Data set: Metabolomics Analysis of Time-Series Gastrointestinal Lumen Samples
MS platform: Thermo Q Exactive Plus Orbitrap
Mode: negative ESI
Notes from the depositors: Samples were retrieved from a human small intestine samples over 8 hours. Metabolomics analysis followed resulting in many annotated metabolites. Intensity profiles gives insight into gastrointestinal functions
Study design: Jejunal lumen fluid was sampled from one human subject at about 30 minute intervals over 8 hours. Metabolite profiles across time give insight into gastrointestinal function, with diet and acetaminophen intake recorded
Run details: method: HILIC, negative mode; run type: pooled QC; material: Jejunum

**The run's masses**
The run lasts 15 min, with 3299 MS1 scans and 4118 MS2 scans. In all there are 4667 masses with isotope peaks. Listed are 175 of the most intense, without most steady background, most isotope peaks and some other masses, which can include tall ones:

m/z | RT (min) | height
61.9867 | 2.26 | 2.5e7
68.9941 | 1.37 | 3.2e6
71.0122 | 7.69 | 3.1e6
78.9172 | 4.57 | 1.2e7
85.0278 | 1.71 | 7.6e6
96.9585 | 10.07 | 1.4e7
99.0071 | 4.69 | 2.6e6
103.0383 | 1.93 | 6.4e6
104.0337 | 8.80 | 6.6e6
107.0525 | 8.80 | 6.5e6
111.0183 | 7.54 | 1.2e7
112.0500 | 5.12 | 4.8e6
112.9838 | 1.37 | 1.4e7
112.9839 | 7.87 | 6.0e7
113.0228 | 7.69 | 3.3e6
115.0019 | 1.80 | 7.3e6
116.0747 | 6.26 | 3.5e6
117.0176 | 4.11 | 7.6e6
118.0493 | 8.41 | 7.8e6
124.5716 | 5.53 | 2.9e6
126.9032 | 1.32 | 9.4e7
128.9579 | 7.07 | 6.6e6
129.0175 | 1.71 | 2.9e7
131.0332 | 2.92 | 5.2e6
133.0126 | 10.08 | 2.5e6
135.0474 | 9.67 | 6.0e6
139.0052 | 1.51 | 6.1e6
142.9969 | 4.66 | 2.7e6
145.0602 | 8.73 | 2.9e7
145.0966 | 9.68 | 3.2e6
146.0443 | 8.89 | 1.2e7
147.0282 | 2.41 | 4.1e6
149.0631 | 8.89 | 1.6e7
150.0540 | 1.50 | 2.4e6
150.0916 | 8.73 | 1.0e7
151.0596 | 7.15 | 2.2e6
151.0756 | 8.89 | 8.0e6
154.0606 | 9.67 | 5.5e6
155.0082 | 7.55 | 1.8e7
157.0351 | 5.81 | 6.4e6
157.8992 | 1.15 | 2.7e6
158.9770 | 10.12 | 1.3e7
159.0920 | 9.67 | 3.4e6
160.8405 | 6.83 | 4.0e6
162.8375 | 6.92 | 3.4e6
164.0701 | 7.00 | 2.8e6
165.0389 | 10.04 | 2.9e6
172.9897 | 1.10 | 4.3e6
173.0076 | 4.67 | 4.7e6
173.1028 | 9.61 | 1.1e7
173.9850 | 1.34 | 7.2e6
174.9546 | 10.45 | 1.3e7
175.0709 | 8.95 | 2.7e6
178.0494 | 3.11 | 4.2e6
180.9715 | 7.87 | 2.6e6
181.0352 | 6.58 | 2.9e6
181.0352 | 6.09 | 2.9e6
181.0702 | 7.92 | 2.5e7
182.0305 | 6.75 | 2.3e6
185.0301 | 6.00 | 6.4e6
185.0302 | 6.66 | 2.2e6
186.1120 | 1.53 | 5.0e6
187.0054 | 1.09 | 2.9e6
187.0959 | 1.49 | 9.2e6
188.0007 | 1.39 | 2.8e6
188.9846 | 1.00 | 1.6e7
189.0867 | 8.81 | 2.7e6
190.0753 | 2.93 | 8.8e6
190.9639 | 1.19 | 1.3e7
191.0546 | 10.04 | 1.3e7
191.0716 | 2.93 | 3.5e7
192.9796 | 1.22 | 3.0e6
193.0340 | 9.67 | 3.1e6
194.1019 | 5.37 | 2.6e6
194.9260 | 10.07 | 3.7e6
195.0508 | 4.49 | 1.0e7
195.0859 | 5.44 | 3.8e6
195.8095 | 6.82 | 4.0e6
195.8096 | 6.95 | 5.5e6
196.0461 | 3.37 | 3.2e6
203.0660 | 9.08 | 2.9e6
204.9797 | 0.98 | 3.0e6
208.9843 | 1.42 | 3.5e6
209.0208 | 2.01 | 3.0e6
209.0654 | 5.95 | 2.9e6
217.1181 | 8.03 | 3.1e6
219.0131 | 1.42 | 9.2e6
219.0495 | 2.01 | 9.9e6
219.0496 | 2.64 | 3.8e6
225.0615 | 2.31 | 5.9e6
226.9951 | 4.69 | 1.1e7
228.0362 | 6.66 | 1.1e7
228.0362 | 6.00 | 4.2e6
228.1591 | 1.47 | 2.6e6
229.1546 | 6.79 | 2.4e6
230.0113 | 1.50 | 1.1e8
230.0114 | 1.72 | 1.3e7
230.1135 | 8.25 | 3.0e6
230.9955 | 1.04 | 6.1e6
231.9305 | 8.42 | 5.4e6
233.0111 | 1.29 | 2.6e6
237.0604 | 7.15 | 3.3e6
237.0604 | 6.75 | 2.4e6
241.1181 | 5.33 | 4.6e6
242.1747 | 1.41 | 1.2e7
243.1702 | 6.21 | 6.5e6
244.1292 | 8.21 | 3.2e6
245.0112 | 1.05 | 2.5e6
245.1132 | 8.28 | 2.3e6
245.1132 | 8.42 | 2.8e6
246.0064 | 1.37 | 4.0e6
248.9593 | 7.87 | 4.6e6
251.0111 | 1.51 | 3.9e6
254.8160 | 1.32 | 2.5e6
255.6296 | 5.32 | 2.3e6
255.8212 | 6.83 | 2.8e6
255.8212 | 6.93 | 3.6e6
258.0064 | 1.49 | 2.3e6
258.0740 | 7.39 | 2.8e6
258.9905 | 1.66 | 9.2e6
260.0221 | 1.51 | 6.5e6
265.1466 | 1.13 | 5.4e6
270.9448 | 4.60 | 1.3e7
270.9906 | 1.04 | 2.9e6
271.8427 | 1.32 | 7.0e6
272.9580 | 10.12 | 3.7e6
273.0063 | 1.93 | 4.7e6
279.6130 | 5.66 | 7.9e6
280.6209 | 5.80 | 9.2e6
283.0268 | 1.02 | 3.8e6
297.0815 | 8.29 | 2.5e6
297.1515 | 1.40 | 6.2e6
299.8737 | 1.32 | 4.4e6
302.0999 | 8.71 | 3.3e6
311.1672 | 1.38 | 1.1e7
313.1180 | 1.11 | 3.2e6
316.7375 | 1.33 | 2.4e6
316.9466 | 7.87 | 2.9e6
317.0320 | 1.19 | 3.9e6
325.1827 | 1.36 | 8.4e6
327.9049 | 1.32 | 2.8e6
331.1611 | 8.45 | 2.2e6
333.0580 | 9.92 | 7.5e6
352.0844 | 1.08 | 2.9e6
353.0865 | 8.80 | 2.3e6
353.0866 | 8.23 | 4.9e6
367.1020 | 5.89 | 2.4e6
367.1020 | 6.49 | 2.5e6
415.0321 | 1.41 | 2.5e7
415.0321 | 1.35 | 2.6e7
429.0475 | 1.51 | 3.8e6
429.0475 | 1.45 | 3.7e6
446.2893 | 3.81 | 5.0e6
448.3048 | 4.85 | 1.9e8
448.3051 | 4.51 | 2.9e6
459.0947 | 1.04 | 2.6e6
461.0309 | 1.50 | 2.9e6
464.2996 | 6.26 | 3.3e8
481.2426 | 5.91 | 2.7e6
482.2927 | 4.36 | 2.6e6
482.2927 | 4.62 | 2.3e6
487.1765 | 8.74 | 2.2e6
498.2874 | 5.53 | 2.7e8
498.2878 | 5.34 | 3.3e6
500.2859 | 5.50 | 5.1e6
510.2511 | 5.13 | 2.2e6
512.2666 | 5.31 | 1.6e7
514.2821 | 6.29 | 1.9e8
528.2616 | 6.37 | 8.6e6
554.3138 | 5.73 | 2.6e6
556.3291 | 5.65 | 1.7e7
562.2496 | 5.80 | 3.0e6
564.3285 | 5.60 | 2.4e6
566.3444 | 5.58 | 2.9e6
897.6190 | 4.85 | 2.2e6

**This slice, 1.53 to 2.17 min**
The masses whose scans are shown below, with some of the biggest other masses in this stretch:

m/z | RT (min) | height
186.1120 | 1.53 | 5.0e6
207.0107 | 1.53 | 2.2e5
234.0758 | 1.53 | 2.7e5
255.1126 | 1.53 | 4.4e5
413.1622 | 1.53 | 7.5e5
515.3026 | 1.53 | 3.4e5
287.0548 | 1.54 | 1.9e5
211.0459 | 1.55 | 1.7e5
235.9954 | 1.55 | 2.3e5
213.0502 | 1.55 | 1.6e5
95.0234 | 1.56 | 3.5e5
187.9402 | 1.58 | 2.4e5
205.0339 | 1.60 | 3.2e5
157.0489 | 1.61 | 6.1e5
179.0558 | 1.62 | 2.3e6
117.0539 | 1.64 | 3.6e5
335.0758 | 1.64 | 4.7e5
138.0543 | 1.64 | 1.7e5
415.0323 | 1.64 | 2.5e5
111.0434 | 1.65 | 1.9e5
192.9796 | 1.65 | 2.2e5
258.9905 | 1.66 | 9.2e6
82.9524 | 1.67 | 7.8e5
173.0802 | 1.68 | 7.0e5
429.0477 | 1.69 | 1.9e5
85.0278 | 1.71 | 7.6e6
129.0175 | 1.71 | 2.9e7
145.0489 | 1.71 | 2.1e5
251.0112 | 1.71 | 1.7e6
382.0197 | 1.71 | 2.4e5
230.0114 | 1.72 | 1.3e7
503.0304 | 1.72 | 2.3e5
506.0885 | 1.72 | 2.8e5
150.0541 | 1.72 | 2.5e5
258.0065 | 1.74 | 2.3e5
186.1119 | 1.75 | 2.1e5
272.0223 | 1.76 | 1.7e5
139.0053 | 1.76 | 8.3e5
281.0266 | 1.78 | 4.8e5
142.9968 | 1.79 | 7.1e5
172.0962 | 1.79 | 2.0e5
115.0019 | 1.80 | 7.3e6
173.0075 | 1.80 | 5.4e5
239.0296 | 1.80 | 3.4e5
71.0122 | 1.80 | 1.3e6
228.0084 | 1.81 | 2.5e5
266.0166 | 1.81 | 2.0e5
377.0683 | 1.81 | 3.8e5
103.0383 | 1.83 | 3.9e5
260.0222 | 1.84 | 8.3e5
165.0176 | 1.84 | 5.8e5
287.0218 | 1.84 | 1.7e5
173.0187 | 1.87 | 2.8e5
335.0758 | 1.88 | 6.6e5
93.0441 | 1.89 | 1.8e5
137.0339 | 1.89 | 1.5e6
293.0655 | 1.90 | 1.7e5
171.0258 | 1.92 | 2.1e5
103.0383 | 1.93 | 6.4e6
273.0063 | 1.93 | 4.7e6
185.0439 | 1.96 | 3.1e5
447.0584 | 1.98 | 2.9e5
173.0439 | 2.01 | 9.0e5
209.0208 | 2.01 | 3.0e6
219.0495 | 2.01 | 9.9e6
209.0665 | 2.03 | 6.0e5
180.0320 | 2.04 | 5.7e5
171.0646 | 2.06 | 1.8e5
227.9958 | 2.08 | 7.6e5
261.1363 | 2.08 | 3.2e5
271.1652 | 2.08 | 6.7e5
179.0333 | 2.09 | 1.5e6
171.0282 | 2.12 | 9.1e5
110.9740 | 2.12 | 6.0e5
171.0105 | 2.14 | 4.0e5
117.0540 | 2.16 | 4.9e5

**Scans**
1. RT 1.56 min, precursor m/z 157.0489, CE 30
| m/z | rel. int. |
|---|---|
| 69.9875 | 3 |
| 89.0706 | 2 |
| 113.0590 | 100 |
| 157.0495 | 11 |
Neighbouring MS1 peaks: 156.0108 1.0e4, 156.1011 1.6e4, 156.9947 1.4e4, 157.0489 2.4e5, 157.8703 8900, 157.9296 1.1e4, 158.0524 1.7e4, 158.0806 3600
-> Ion C7H9O4-, likely [M-H]- of C7H10O4; structure open. This scan alone may not settle the call.
Peak assignments: 113.0590 C6H9O2- (CO2 lost); 157.0495 precursor

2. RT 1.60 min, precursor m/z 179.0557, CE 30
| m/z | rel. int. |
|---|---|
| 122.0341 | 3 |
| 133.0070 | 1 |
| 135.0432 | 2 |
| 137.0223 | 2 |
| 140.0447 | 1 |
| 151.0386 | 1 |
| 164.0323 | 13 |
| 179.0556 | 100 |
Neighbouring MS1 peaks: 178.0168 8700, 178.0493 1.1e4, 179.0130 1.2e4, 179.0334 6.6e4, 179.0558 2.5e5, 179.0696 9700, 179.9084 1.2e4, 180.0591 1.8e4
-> Ion C7H7N4O2-, likely [M-H]- of C7H8N4O2; structure open.
Chance of each structure for C7H8N4O2 [M-H]-: Theophylline, Cn1c(=O)c2[nH]cnc2n(C)c1=O 0.23; 1,9-dimethyl-7H-purine-6,8-dione, Cn1cnc2c([nH]c(=O)n2C)c1=O 0.08; Paraxanthine, Cn1c(O)nc2ncn(C)c2c1=O 0.06; 1,7-dimethyl-9H-purine-6,8-dione, Cn1cnc2[nH]c(=O)n(C)c2c1=O 0.04; something else 0.59
Peak assignments: 122.0341 C5H4N3O- (C2H3NO lost); 135.0432 C6H5N3O-•; 137.0223 C5H3N3O2-•; 140.0447 C5H6N3O2- (C2HN lost); 164.0323 C6H4N4O2-•; 179.0556 precursor

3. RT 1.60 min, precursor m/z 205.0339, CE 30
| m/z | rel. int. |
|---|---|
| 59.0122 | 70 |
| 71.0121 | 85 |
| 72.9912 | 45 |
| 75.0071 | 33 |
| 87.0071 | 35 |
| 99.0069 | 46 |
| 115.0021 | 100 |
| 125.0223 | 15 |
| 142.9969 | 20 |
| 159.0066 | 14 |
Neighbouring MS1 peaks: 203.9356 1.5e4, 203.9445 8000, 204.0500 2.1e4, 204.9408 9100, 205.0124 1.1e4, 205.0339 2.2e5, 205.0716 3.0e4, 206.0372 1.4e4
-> The ion is C7H9O7-.
Peak assignments: 59.0122 C2H3O2-; 71.0121 C3H3O2-; 72.9912 C2HO3-; 75.0071 C2H3O3-; 87.0071 C3H3O3-; 99.0069 C4H3O3-; 115.0021 C4H3O4- (C3H6O3 lost); 125.0223 C6H5O3- (CH4O4 lost); 142.9969 C5H3O5- (C2H6O2 lost)

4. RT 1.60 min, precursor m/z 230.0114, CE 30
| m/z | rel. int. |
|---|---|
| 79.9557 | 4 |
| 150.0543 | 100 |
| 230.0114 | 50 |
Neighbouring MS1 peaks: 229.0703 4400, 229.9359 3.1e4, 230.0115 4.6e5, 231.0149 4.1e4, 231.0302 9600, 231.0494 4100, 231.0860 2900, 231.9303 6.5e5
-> C8H9NO5S, seen as [M-H]-; assigned to Paracetamol sulfate, CC(=O)Nc1ccc(OS(=O)(=O)O)cc1.
Chance of each structure for C8H9NO5S [M-H]-: Paracetamol sulfate, CC(=O)Nc1ccc(OS(=O)(=O)O)cc1 0.96; something else 0.04
Peak assignments: 150.0543 C8H8NO2- (*Oc1ccc(NC(C)=O)cc1); 230.0114 precursor

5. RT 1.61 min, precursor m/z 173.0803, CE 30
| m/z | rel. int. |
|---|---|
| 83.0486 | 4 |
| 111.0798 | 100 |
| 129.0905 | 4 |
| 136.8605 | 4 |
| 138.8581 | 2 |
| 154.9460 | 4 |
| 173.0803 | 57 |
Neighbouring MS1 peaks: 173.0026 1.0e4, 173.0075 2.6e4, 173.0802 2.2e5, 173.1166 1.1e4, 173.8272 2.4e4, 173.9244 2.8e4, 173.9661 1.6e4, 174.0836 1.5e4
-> [M-H]- of C8H14O4, probably Suberic acid, O=C(O)CCCCCCC(=O)O. Class: Fatty Acyls.
Chance of each structure for C8H14O4 [M-H]-: Suberic acid, O=C(O)CCCCCCC(=O)O 0.81; something else 0.19
Peak assignments: 83.0486 C5H7O- (C3H6O3 lost); 111.0798 C7H11O- (CH2O3 lost); 129.0905 C7H13O2- (CO2 lost); 173.0803 precursor

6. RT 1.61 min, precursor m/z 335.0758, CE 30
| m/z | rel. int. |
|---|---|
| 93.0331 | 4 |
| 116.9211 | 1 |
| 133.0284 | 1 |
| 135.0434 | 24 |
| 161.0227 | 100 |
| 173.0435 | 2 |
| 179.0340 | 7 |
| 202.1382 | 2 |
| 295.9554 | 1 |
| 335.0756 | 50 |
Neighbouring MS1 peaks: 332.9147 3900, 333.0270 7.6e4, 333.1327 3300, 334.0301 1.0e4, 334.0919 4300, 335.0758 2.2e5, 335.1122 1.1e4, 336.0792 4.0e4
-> Best ion formula, uncertain: C16H15O8-. Class: Cinnamic acids and derivatives.
Peak assignments: 93.0331 C6H5O-; 135.0434 C8H7O2-; 161.0227 C9H5O3-; 179.0340 C9H7O4-; 335.0756 precursor

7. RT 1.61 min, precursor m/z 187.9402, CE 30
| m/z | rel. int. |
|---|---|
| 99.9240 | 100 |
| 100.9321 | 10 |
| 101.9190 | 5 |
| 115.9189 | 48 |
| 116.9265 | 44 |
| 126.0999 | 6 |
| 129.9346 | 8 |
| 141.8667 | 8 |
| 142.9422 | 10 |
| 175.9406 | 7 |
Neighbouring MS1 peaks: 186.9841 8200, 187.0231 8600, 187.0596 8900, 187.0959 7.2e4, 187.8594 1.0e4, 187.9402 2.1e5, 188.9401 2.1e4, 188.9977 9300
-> Reads as inorganic or metal-containing ion.

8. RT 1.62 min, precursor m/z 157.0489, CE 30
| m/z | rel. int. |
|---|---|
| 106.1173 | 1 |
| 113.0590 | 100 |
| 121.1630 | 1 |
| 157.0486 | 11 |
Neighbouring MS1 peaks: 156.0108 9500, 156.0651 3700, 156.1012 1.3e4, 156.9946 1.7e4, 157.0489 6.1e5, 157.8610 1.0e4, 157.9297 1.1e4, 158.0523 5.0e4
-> The ion is C7H9O4-. This scan alone may not settle the call.
Peak assignments: 113.0590 C6H9O2- (CO2 lost); 157.0486 precursor

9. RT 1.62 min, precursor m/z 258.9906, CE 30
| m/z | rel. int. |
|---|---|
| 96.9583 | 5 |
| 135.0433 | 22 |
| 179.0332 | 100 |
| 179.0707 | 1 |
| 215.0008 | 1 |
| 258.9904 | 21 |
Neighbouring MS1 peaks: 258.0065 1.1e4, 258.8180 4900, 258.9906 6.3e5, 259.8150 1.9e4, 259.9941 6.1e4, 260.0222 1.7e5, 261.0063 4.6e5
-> Ion C9H7O7S-, likely [M-H]- of C9H8O7S; structure open.
Peak assignments: 96.9583 HO4S-; 135.0433 C8H7O2-; 179.0332 C9H7O4- (SO3 lost); 258.9904 precursor

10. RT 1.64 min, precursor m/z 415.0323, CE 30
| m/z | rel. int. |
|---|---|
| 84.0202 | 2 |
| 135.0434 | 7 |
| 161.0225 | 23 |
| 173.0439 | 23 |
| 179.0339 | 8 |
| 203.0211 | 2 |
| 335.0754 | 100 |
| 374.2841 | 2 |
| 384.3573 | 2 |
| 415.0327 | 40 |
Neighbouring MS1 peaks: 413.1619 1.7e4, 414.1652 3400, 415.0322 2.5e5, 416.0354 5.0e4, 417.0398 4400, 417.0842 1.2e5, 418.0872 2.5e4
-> Best ion formula, uncertain: C16H15O11S-.
Chance of each structure for C16H16O11S [M-H]-: O=C(C=Cc1ccc(O)c(O)c1)OC1CC(C(=O)O)=CC(O)C1OS(=O)(=O)O 0.27; something else 0.73
Peak assignments: 135.0434 C8H7O2-; 161.0225 C9H5O3-; 173.0439 C7H9O5-; 179.0339 C9H7O4-; 335.0754 C16H15O8- (SO3 lost); 415.0327 precursor

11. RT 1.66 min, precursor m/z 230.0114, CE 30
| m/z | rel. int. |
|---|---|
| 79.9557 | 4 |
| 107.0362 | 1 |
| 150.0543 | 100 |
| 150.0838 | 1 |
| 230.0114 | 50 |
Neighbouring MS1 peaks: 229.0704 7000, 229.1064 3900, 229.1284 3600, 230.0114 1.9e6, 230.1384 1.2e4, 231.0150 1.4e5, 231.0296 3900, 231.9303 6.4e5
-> C8H9NO5S, seen as [M-H]-; assigned to Paracetamol sulfate, CC(=O)Nc1ccc(OS(=O)(=O)O)cc1.
Chance of each structure for C8H9NO5S [M-H]-: Paracetamol sulfate, CC(=O)Nc1ccc(OS(=O)(=O)O)cc1 0.96; something else 0.04
Peak assignments: 150.0543 C8H8NO2- (*Oc1ccc(NC(C)=O)cc1); 230.0114 precursor

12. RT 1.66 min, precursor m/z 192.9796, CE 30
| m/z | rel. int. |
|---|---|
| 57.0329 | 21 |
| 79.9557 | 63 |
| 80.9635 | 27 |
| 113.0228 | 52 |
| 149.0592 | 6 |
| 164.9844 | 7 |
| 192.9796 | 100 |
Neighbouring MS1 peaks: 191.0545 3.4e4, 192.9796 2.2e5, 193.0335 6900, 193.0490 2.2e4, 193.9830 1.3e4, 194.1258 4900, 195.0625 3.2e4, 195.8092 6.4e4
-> Ion C5H5O6S-, likely [M-H]- of C5H6O6S; structure open.
Peak assignments: 57.0329 C3H5O-; 80.9635 HO3S-; 113.0228 C5H5O3- (SO3 lost); 164.9844 C4H5O5S- (CO lost); 192.9796 precursor

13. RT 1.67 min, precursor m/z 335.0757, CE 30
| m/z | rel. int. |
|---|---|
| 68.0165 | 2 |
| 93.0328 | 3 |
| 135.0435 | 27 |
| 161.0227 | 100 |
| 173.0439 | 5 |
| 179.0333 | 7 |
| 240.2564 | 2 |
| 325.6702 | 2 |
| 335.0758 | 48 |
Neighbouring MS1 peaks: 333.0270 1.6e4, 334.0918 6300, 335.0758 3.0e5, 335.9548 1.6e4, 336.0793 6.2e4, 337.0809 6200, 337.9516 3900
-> Ion C16H15O8-, likely [M-H]- of C16H16O8; structure open. Class: Cinnamic acids and derivatives.
Chance of each structure for C16H16O8 [M-H]-: 3-Caffeoylquinic acid lactone, O=C(C=Cc1ccc(O)c(O)c1)OC1CC2(O)CC(OC2=O)C1O 0.10; 4-Caffeoyl-1,5-quinide, O=C(C=Cc1ccc(O)c(O)c1)OC1C(O)CC2(O)CC1OC2=O 0.09; 4-o-caffeoylshikimic acid, O=C(C=Cc1ccc(O)c(O)c1)OC1C(O)C=C(C(=O)O)CC1O 0.04; Dactylifric acid, O=C(C=Cc1ccc(O)c(O)c1)OC1C=C(C(=O)O)CC(O)C1O 0.04; O=C(C=Cc1ccc(O)c(O)c1)OC1CC2(O)CC(O)C1OC2=O 0.03; something else 0.70
Peak assignments: 135.0435 C8H7O2-; 161.0227 C9H5O3-; 173.0439 C7H9O5-; 179.0333 C9H7O4-; 335.0758 precursor

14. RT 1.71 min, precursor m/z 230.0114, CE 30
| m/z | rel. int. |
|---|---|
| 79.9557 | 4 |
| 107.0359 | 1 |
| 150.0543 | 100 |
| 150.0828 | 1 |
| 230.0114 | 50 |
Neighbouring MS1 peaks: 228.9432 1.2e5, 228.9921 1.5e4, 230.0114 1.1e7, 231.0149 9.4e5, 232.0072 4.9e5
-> C8H9NO5S, seen as [M-H]-; assigned to Paracetamol sulfate, CC(=O)Nc1ccc(OS(=O)(=O)O)cc1.
Chance of each structure for C8H9NO5S [M-H]-: Paracetamol sulfate, CC(=O)Nc1ccc(OS(=O)(=O)O)cc1 0.96; something else 0.04
Peak assignments: 150.0543 C8H8NO2- (*Oc1ccc(NC(C)=O)cc1); 230.0114 precursor

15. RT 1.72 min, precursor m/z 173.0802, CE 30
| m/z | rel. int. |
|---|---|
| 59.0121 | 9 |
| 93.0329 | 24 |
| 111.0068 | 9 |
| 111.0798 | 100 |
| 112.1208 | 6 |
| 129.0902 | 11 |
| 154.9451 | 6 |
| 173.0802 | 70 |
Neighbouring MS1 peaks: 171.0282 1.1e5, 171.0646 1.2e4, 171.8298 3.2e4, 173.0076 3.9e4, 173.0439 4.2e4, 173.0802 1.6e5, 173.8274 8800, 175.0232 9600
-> Ion C8H13O4-, likely [M-H]- of C8H14O4; structure open. Class: Fatty Acyls.
Peak assignments: 59.0121 C2H3O2-; 93.0329 C6H5O-; 111.0068 C5H3O3-; 111.0798 C7H11O- (CH2O3 lost); 129.0902 C7H13O2- (CO2 lost); 173.0802 precursor

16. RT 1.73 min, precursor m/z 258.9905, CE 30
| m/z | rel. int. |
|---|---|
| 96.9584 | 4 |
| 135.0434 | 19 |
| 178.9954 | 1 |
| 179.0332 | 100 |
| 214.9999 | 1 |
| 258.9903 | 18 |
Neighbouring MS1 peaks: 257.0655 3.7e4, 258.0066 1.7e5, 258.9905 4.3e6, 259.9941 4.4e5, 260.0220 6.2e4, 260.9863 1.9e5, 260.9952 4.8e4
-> Ion C9H7O7S-, likely [M-H]- of C9H8O7S; structure open.
Peak assignments: 96.9584 HO4S-; 135.0434 C8H7O2-; 179.0332 C9H7O4- (SO3 lost); 258.9903 precursor

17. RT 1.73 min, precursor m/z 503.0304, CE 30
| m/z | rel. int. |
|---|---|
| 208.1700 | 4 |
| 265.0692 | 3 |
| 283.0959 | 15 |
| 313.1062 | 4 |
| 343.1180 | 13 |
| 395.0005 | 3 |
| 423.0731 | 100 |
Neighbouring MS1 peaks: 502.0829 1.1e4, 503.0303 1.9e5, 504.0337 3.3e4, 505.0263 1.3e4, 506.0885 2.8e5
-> Ion C19H19O12S2-, likely [M-H]- of C19H20O12S2; structure open.
Chance of each structure for C19H20O12S2 [M-H]-: COc1cc(C2OCC3C(c4ccc(OS(=O)(=O)O)c(O)c4)OCC23)ccc1OS(=O)(=O)O (in silico) 0.07; COc1cc(C2OCC3C(c4ccc(O)c(OS(=O)(=O)O)c4)OCC23)ccc1OS(=O)(=O)O (in silico) 0.06; COc1cc(C2OCC3C(c4ccc(OS(=O)(=O)O)c(OS(=O)(=O)O)c4)OCC23)ccc1O (in silico) 0.03; something else 0.84
Peak assignments: 423.0731 C19H19O9S- (SO3 lost)

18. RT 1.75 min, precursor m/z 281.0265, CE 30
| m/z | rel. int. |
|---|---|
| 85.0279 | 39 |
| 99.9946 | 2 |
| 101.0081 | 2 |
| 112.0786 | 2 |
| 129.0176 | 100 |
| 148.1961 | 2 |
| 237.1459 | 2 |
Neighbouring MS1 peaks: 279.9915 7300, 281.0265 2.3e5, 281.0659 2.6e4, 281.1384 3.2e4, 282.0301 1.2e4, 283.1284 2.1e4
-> Best ion formula, uncertain: C10H10NaO8-. Another ion of the same compound would help confirm this.
Peak assignments: 85.0279 C4H5O2-; 129.0176 C5H5O4-

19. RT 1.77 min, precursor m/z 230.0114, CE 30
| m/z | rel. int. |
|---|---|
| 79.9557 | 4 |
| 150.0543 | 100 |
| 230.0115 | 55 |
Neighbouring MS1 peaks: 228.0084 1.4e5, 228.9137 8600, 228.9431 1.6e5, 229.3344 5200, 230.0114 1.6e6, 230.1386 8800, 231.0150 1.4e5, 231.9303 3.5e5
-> C8H9NO5S, seen as [M-H]-; assigned to Paracetamol sulfate, CC(=O)Nc1ccc(OS(=O)(=O)O)cc1.
Chance of each structure for C8H9NO5S [M-H]-: Paracetamol sulfate, CC(=O)Nc1ccc(OS(=O)(=O)O)cc1 0.96; something else 0.04
Peak assignments: 150.0543 C8H8NO2- (*Oc1ccc(NC(C)=O)cc1); 230.0115 precursor

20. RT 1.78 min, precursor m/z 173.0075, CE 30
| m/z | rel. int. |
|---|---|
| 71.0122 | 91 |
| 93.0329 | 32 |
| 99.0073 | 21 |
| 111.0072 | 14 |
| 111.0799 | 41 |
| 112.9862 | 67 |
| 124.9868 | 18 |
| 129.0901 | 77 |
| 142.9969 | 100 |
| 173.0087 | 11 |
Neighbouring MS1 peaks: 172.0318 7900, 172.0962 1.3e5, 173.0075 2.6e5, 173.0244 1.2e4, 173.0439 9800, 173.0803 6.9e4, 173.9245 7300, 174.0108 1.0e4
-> The ion is C6H5O6-. Class: Lactones.
Peak assignments: 71.0122 C3H3O2-; 99.0073 C4H3O3- (C2H2O3 lost); 111.0072 C5H3O3- (CH2O3 lost); 112.9862 C4HO4- (C2H4O2 lost); 142.9969 C5H3O5- (CH2O lost); 173.0087 precursor

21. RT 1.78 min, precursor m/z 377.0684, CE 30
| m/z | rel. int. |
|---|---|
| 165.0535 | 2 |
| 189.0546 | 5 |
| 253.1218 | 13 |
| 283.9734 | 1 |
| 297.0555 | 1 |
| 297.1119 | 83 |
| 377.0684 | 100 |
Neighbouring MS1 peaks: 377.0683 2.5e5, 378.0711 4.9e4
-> Ion C18H17O7S-, likely [M-H]- of C18H18O7S; structure open.
Chance of each structure for C18H18O7S [M-H]-: Enterolactone 3''-sulfate, O=C1OCC(Cc2cccc(OS(=O)(=O)O)c2)C1Cc1cccc(O)c1 0.27; Enterolactone 3'-sulfate, O=C1OCC(Cc2cccc(O)c2)C1Cc1cccc(OS(=O)(=O)O)c1 0.27; something else 0.46
Peak assignments: 189.0546 C11H9O3-; 253.1218 C17H17O2-; 297.1119 C18H17O4- (SO3 lost); 377.0684 precursor

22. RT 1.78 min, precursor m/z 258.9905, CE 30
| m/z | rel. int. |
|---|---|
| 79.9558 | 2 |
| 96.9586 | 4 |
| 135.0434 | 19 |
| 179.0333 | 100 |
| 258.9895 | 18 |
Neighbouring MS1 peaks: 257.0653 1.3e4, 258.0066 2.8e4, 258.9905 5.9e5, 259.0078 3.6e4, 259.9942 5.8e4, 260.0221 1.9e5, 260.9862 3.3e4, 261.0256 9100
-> Ion C9H7O7S-, likely [M-H]- of C9H8O7S; structure open.
Peak assignments: 96.9586 HO4S-; 135.0434 C8H7O2-; 179.0333 C9H7O4- (SO3 lost); 258.9895 precursor

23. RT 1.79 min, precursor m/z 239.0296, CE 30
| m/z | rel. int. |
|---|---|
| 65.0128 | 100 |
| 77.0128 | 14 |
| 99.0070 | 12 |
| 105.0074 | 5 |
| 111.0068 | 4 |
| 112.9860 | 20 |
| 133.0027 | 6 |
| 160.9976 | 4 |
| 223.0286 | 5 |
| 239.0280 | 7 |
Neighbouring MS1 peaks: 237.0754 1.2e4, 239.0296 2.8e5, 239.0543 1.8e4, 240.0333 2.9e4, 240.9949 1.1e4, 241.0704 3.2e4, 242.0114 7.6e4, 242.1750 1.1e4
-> Ion C9H7N2O6-, likely [M-H]- of C9H8N2O6; structure open.
Peak assignments: 65.0128 C3HN2-; 77.0128 C4HN2-; 99.0070 C4H3O3-; 111.0068 C5H3O3-; 112.9860 C4HO4-; 239.0280 precursor

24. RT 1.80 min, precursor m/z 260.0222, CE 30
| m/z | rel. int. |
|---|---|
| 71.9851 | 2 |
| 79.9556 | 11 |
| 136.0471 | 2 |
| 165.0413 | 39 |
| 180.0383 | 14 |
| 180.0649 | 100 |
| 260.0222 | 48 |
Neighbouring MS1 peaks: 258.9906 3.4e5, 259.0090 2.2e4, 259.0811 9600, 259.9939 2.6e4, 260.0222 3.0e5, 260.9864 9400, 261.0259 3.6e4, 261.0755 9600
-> Ion C9H10NO6S-, likely [M-H]- of C9H11NO6S; structure open.
Chance of each structure for C9H11NO6S [M-H]-: (4-acetamido-2-methoxyphenyl) hydrogen sulfate, COc1cc(NC(C)=O)ccc1OS(=O)(=O)O 0.33; something else 0.67
Peak assignments: 165.0413 C8H7NO3-•; 180.0649 C9H10NO3- (SO3 lost); 260.0222 precursor

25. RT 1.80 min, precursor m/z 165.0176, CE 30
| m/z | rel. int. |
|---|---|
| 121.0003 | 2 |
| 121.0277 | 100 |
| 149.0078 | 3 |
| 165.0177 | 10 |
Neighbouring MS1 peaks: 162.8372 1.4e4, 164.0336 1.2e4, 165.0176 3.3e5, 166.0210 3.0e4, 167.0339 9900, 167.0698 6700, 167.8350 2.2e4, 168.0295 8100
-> Ion C8H5O4-, likely [M-H]- of C8H6O4; structure open.
Peak assignments: 121.0277 C7H5O2- (CO2 lost); 165.0177 precursor

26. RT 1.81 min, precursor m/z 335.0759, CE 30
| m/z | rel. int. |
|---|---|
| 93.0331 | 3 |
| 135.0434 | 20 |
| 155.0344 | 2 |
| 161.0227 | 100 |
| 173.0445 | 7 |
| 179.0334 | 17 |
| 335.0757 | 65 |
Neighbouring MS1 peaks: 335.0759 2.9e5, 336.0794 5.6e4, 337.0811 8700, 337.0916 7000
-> Ion C16H15O8-, likely [M-H]- of C16H16O8; structure open. Class: Cinnamic acids and derivatives.
Chance of each structure for C16H16O8 [M-H]-: 3-Caffeoylquinic acid lactone, O=C(C=Cc1ccc(O)c(O)c1)OC1CC2(O)CC(OC2=O)C1O 0.10; 4-Caffeoyl-1,5-quinide, O=C(C=Cc1ccc(O)c(O)c1)OC1C(O)CC2(O)CC1OC2=O 0.09; 4-o-caffeoylshikimic acid, O=C(C=Cc1ccc(O)c(O)c1)OC1C(O)C=C(C(=O)O)CC1O 0.04; Dactylifric acid, O=C(C=Cc1ccc(O)c(O)c1)OC1C=C(C(=O)O)CC(O)C1O 0.04; O=C(C=Cc1ccc(O)c(O)c1)OC1CC2(O)CC(O)C1OC2=O 0.03; something else 0.70
Peak assignments: 135.0434 C8H7O2-; 161.0227 C9H5O3-; 173.0445 C7H9O5-; 179.0334 C9H7O4-; 335.0757 precursor

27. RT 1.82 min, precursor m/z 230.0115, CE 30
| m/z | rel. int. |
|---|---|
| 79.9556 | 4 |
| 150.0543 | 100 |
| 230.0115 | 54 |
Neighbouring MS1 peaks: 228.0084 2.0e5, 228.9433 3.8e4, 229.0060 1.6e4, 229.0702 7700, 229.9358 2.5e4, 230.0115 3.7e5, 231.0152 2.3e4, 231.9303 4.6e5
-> C8H9NO5S, seen as [M-H]-; assigned to Paracetamol sulfate, CC(=O)Nc1ccc(OS(=O)(=O)O)cc1.
Chance of each structure for C8H9NO5S [M-H]-: Paracetamol sulfate, CC(=O)Nc1ccc(OS(=O)(=O)O)cc1 0.96; something else 0.04
Peak assignments: 150.0543 C8H8NO2- (*Oc1ccc(NC(C)=O)cc1); 230.0115 precursor

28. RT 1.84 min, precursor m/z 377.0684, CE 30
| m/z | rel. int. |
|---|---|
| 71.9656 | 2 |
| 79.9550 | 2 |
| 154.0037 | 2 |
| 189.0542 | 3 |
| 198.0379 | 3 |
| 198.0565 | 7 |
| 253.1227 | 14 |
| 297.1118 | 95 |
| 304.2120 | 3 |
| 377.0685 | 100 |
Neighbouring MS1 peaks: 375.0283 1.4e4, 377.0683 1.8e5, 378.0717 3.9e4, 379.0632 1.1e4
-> Ion C18H17O7S-, likely [M-H]- of C18H18O7S; structure open.
Chance of each structure for C18H18O7S [M-H]-: Enterolactone 3''-sulfate, O=C1OCC(Cc2cccc(OS(=O)(=O)O)c2)C1Cc1cccc(O)c1 0.27; Enterolactone 3'-sulfate, O=C1OCC(Cc2cccc(O)c2)C1Cc1cccc(OS(=O)(=O)O)c1 0.27; something else 0.46
Peak assignments: 297.1118 C18H17O4- (SO3 lost); 377.0685 precursor

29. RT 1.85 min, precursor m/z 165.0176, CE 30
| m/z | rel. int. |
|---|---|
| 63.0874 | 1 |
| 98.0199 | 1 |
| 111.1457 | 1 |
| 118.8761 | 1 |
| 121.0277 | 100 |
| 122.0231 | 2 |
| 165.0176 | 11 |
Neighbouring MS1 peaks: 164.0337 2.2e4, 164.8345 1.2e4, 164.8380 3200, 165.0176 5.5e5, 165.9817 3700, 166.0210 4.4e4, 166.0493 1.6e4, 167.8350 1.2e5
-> Ion C8H5O4-, likely [M-H]- of C8H6O4; structure open.
Peak assignments: 121.0277 C7H5O2- (CO2 lost); 165.0176 precursor

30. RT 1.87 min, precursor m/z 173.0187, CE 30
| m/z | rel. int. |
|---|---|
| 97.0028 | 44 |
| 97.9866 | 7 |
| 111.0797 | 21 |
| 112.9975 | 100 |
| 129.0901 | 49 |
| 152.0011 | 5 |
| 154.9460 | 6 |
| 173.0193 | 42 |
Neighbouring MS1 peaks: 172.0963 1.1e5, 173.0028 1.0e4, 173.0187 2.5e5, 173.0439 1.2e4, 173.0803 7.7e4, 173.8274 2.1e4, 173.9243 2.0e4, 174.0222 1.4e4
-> Best ion formula, uncertain: C5H5N2O5-.
Peak assignments: 97.0028 C3HN2O2- (C2H4O3 lost); 97.9866 C3NO3- (C2H5NO2 lost); 112.9975 C3HN2O3- (C2H4O2 lost); 173.0193 precursor

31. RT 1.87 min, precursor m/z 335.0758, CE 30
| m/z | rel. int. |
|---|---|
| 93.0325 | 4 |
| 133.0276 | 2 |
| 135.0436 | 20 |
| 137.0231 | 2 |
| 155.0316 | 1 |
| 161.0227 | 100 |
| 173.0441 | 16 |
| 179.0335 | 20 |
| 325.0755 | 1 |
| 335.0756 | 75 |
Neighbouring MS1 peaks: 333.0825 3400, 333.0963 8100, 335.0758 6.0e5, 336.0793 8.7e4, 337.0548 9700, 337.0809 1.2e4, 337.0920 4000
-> Ion C16H15O8-, likely [M-H]- of C16H16O8; structure open. Class: Cinnamic acids and derivatives.
Chance of each structure for C16H16O8 [M-H]-: 3-Caffeoylquinic acid lactone, O=C(C=Cc1ccc(O)c(O)c1)OC1CC2(O)CC(OC2=O)C1O 0.10; 4-Caffeoyl-1,5-quinide, O=C(C=Cc1ccc(O)c(O)c1)OC1C(O)CC2(O)CC1OC2=O 0.09; 4-o-caffeoylshikimic acid, O=C(C=Cc1ccc(O)c(O)c1)OC1C(O)C=C(C(=O)O)CC1O 0.04; Dactylifric acid, O=C(C=Cc1ccc(O)c(O)c1)OC1C=C(C(=O)O)CC(O)C1O 0.04; O=C(C=Cc1ccc(O)c(O)c1)OC1CC2(O)CC(O)C1OC2=O 0.03; something else 0.70
Peak assignments: 93.0325 C6H5O-; 135.0436 C8H7O2-; 161.0227 C9H5O3-; 173.0441 C7H9O5-; 179.0335 C9H7O4-; 335.0756 precursor

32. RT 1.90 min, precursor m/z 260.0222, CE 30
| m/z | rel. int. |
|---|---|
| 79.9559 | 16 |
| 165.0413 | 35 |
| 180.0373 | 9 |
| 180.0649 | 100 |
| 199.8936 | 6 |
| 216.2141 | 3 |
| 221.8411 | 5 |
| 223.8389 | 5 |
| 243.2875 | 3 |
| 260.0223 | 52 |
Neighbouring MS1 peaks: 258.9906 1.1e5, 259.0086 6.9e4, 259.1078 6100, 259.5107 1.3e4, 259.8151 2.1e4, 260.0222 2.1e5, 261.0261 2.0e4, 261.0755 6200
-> Ion C9H10NO6S-, likely [M-H]- of C9H11NO6S; structure open.
Chance of each structure for C9H11NO6S [M-H]-: (4-acetamido-2-methoxyphenyl) hydrogen sulfate, COc1cc(NC(C)=O)ccc1OS(=O)(=O)O 0.33; something else 0.67
Peak assignments: 165.0413 C8H7NO3-•; 180.0649 C9H10NO3- (SO3 lost); 260.0223 precursor

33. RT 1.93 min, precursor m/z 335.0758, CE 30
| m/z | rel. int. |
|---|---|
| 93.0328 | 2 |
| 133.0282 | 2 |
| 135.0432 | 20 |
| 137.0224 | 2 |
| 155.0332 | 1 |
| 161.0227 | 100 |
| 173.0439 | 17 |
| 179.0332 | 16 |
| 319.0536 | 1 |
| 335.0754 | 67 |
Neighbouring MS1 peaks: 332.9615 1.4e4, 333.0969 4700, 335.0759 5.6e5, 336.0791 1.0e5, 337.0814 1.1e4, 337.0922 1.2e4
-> Ion C16H15O8-, likely [M-H]- of C16H16O8; structure open.
Chance of each structure for C16H16O8 [M-H]-: 3-Caffeoylquinic acid lactone, O=C(C=Cc1ccc(O)c(O)c1)OC1CC2(O)CC(OC2=O)C1O 0.10; 4-Caffeoyl-1,5-quinide, O=C(C=Cc1ccc(O)c(O)c1)OC1C(O)CC2(O)CC1OC2=O 0.09; 4-o-caffeoylshikimic acid, O=C(C=Cc1ccc(O)c(O)c1)OC1C(O)C=C(C(=O)O)CC1O 0.04; Dactylifric acid, O=C(C=Cc1ccc(O)c(O)c1)OC1C=C(C(=O)O)CC(O)C1O 0.04; O=C(C=Cc1ccc(O)c(O)c1)OC1CC2(O)CC(O)C1OC2=O 0.03; something else 0.70
Peak assignments: 135.0432 C8H7O2-; 161.0227 C9H5O3-; 173.0439 C7H9O5-; 179.0332 C9H7O4-; 335.0754 precursor

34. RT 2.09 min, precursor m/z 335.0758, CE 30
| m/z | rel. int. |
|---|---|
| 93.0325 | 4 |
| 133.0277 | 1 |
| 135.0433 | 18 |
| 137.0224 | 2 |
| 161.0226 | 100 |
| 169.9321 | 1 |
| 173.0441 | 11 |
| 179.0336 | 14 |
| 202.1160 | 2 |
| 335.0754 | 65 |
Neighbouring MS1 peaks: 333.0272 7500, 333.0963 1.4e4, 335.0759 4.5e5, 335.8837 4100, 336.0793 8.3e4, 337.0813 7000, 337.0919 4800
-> Ion C16H15O8-, likely [M-H]- of C16H16O8; structure open.
Chance of each structure for C16H16O8 [M-H]-: 3-Caffeoylquinic acid lactone, O=C(C=Cc1ccc(O)c(O)c1)OC1CC2(O)CC(OC2=O)C1O 0.10; 4-Caffeoyl-1,5-quinide, O=C(C=Cc1ccc(O)c(O)c1)OC1C(O)CC2(O)CC1OC2=O 0.09; 4-o-caffeoylshikimic acid, O=C(C=Cc1ccc(O)c(O)c1)OC1C(O)C=C(C(=O)O)CC1O 0.04; Dactylifric acid, O=C(C=Cc1ccc(O)c(O)c1)OC1C=C(C(=O)O)CC(O)C1O 0.04; O=C(C=Cc1ccc(O)c(O)c1)OC1CC2(O)CC(O)C1OC2=O 0.03; something else 0.70
Peak assignments: 93.0325 C6H5O-; 135.0433 C8H7O2-; 161.0226 C9H5O3-; 173.0441 C7H9O5-; 179.0336 C9H7O4-; 335.0754 precursor

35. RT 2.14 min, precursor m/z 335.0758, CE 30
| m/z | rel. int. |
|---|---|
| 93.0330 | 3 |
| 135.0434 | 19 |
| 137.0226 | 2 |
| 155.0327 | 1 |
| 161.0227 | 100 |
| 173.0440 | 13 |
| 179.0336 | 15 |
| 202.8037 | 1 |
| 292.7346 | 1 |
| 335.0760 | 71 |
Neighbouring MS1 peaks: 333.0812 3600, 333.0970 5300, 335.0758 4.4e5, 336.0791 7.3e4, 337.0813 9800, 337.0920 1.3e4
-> Ion C16H15O8-, likely [M-H]- of C16H16O8; structure open. Class: Cinnamic acids and derivatives.
Chance of each structure for C16H16O8 [M-H]-: 3-Caffeoylquinic acid lactone, O=C(C=Cc1ccc(O)c(O)c1)OC1CC2(O)CC(OC2=O)C1O 0.10; 4-Caffeoyl-1,5-quinide, O=C(C=Cc1ccc(O)c(O)c1)OC1C(O)CC2(O)CC1OC2=O 0.09; 4-o-caffeoylshikimic acid, O=C(C=Cc1ccc(O)c(O)c1)OC1C(O)C=C(C(=O)O)CC1O 0.04; Dactylifric acid, O=C(C=Cc1ccc(O)c(O)c1)OC1C=C(C(=O)O)CC(O)C1O 0.04; O=C(C=Cc1ccc(O)c(O)c1)OC1CC2(O)CC(O)C1OC2=O 0.03; something else 0.70
Peak assignments: 135.0434 C8H7O2-; 161.0227 C9H5O3-; 173.0440 C7H9O5-; 179.0336 C9H7O4-; 335.0760 precursor

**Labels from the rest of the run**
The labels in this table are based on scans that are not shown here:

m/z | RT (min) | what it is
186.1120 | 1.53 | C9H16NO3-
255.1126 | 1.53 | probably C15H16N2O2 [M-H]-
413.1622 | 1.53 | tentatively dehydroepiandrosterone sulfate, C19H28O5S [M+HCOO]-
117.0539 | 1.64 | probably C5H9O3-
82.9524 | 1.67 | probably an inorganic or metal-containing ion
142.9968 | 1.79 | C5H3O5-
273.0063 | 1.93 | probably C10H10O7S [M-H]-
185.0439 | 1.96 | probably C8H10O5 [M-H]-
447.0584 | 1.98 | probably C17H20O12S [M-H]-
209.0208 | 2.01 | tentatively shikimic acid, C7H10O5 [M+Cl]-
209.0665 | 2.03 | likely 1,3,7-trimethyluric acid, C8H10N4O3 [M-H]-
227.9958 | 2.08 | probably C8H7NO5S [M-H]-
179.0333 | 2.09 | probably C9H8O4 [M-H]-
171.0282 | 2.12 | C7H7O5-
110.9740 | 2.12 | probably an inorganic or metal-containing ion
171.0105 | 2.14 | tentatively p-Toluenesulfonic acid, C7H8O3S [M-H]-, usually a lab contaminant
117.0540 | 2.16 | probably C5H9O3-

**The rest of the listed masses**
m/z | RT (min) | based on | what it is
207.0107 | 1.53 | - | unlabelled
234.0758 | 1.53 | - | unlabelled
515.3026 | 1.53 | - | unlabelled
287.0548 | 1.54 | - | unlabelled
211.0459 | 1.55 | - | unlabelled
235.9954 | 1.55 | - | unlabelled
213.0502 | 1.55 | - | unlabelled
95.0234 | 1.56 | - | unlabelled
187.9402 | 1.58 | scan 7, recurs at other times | probably an inorganic or metal-containing ion (perhaps background, or a peak's tail)
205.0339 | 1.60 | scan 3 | C7H9O7-
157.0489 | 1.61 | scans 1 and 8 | probably C7H10O4 [M-H]-
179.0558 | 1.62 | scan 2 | probably C7H8N4O2 [M-H]-
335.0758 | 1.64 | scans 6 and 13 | probably C16H16O8 [M-H]-
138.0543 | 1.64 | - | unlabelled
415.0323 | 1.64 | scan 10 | tentatively C16H15O11S-
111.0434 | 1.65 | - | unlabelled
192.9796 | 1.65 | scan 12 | probably C5H6O6S [M-H]-
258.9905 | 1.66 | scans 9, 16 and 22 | probably C9H8O7S [M-H]-
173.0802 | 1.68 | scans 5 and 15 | likely Suberic acid, C8H14O4 [M-H]-
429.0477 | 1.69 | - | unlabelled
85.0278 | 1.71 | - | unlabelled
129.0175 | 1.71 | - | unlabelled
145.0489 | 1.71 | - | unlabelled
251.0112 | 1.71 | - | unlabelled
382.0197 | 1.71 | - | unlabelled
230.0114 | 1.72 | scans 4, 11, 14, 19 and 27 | Paracetamol sulfate, C8H9NO5S [M-H]-
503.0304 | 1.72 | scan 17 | probably C19H20O12S2 [M-H]-
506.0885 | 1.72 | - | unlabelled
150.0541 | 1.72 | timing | probably an in-source fragment of the molecule that gives 230.0114 (Paracetamol sulfate)
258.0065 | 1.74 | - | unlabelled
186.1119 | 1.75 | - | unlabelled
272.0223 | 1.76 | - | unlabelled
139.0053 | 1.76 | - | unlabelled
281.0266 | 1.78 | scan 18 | tentatively C10H10NaO8-
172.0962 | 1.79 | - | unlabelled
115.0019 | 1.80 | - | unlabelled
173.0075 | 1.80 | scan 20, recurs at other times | C6H5O6- (perhaps background, or a peak's tail)
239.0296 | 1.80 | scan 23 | probably C9H8N2O6 [M-H]-
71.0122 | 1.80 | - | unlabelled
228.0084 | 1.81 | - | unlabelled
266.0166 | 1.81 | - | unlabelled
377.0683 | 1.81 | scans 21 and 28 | probably C18H18O7S [M-H]-
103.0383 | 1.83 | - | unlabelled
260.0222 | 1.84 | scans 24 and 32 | probably C9H11NO6S [M-H]-
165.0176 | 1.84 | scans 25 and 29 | probably C8H6O4 [M-H]-
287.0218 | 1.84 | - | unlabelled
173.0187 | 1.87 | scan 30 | tentatively C5H5N2O5-
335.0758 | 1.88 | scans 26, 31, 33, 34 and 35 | probably C16H16O8 [M-H]-
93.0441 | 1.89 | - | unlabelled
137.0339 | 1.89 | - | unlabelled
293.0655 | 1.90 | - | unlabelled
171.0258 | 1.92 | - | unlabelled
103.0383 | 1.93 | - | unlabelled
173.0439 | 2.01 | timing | probably [M-H]- of the molecule that gives 209.0208 (tentatively shikimic acid)
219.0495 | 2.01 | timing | probably [M+HCOO]- of the molecule that gives 209.0208 (tentatively shikimic acid)
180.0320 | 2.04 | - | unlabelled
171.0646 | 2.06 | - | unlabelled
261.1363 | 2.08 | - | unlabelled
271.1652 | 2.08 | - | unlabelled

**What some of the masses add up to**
- At 1.72 min, 2 masses probably come from one molecule, Paracetamol sulfate (C8H9NO5S): 230.0114 [M-H]- and 150.0541 fragment.
- At 2.01 min, 3 masses probably come from one molecule, tentatively shikimic acid (C7H10O5): 209.0208 [M+Cl]-, 173.0439 [M-H]- and 219.0495 [M+HCOO]-.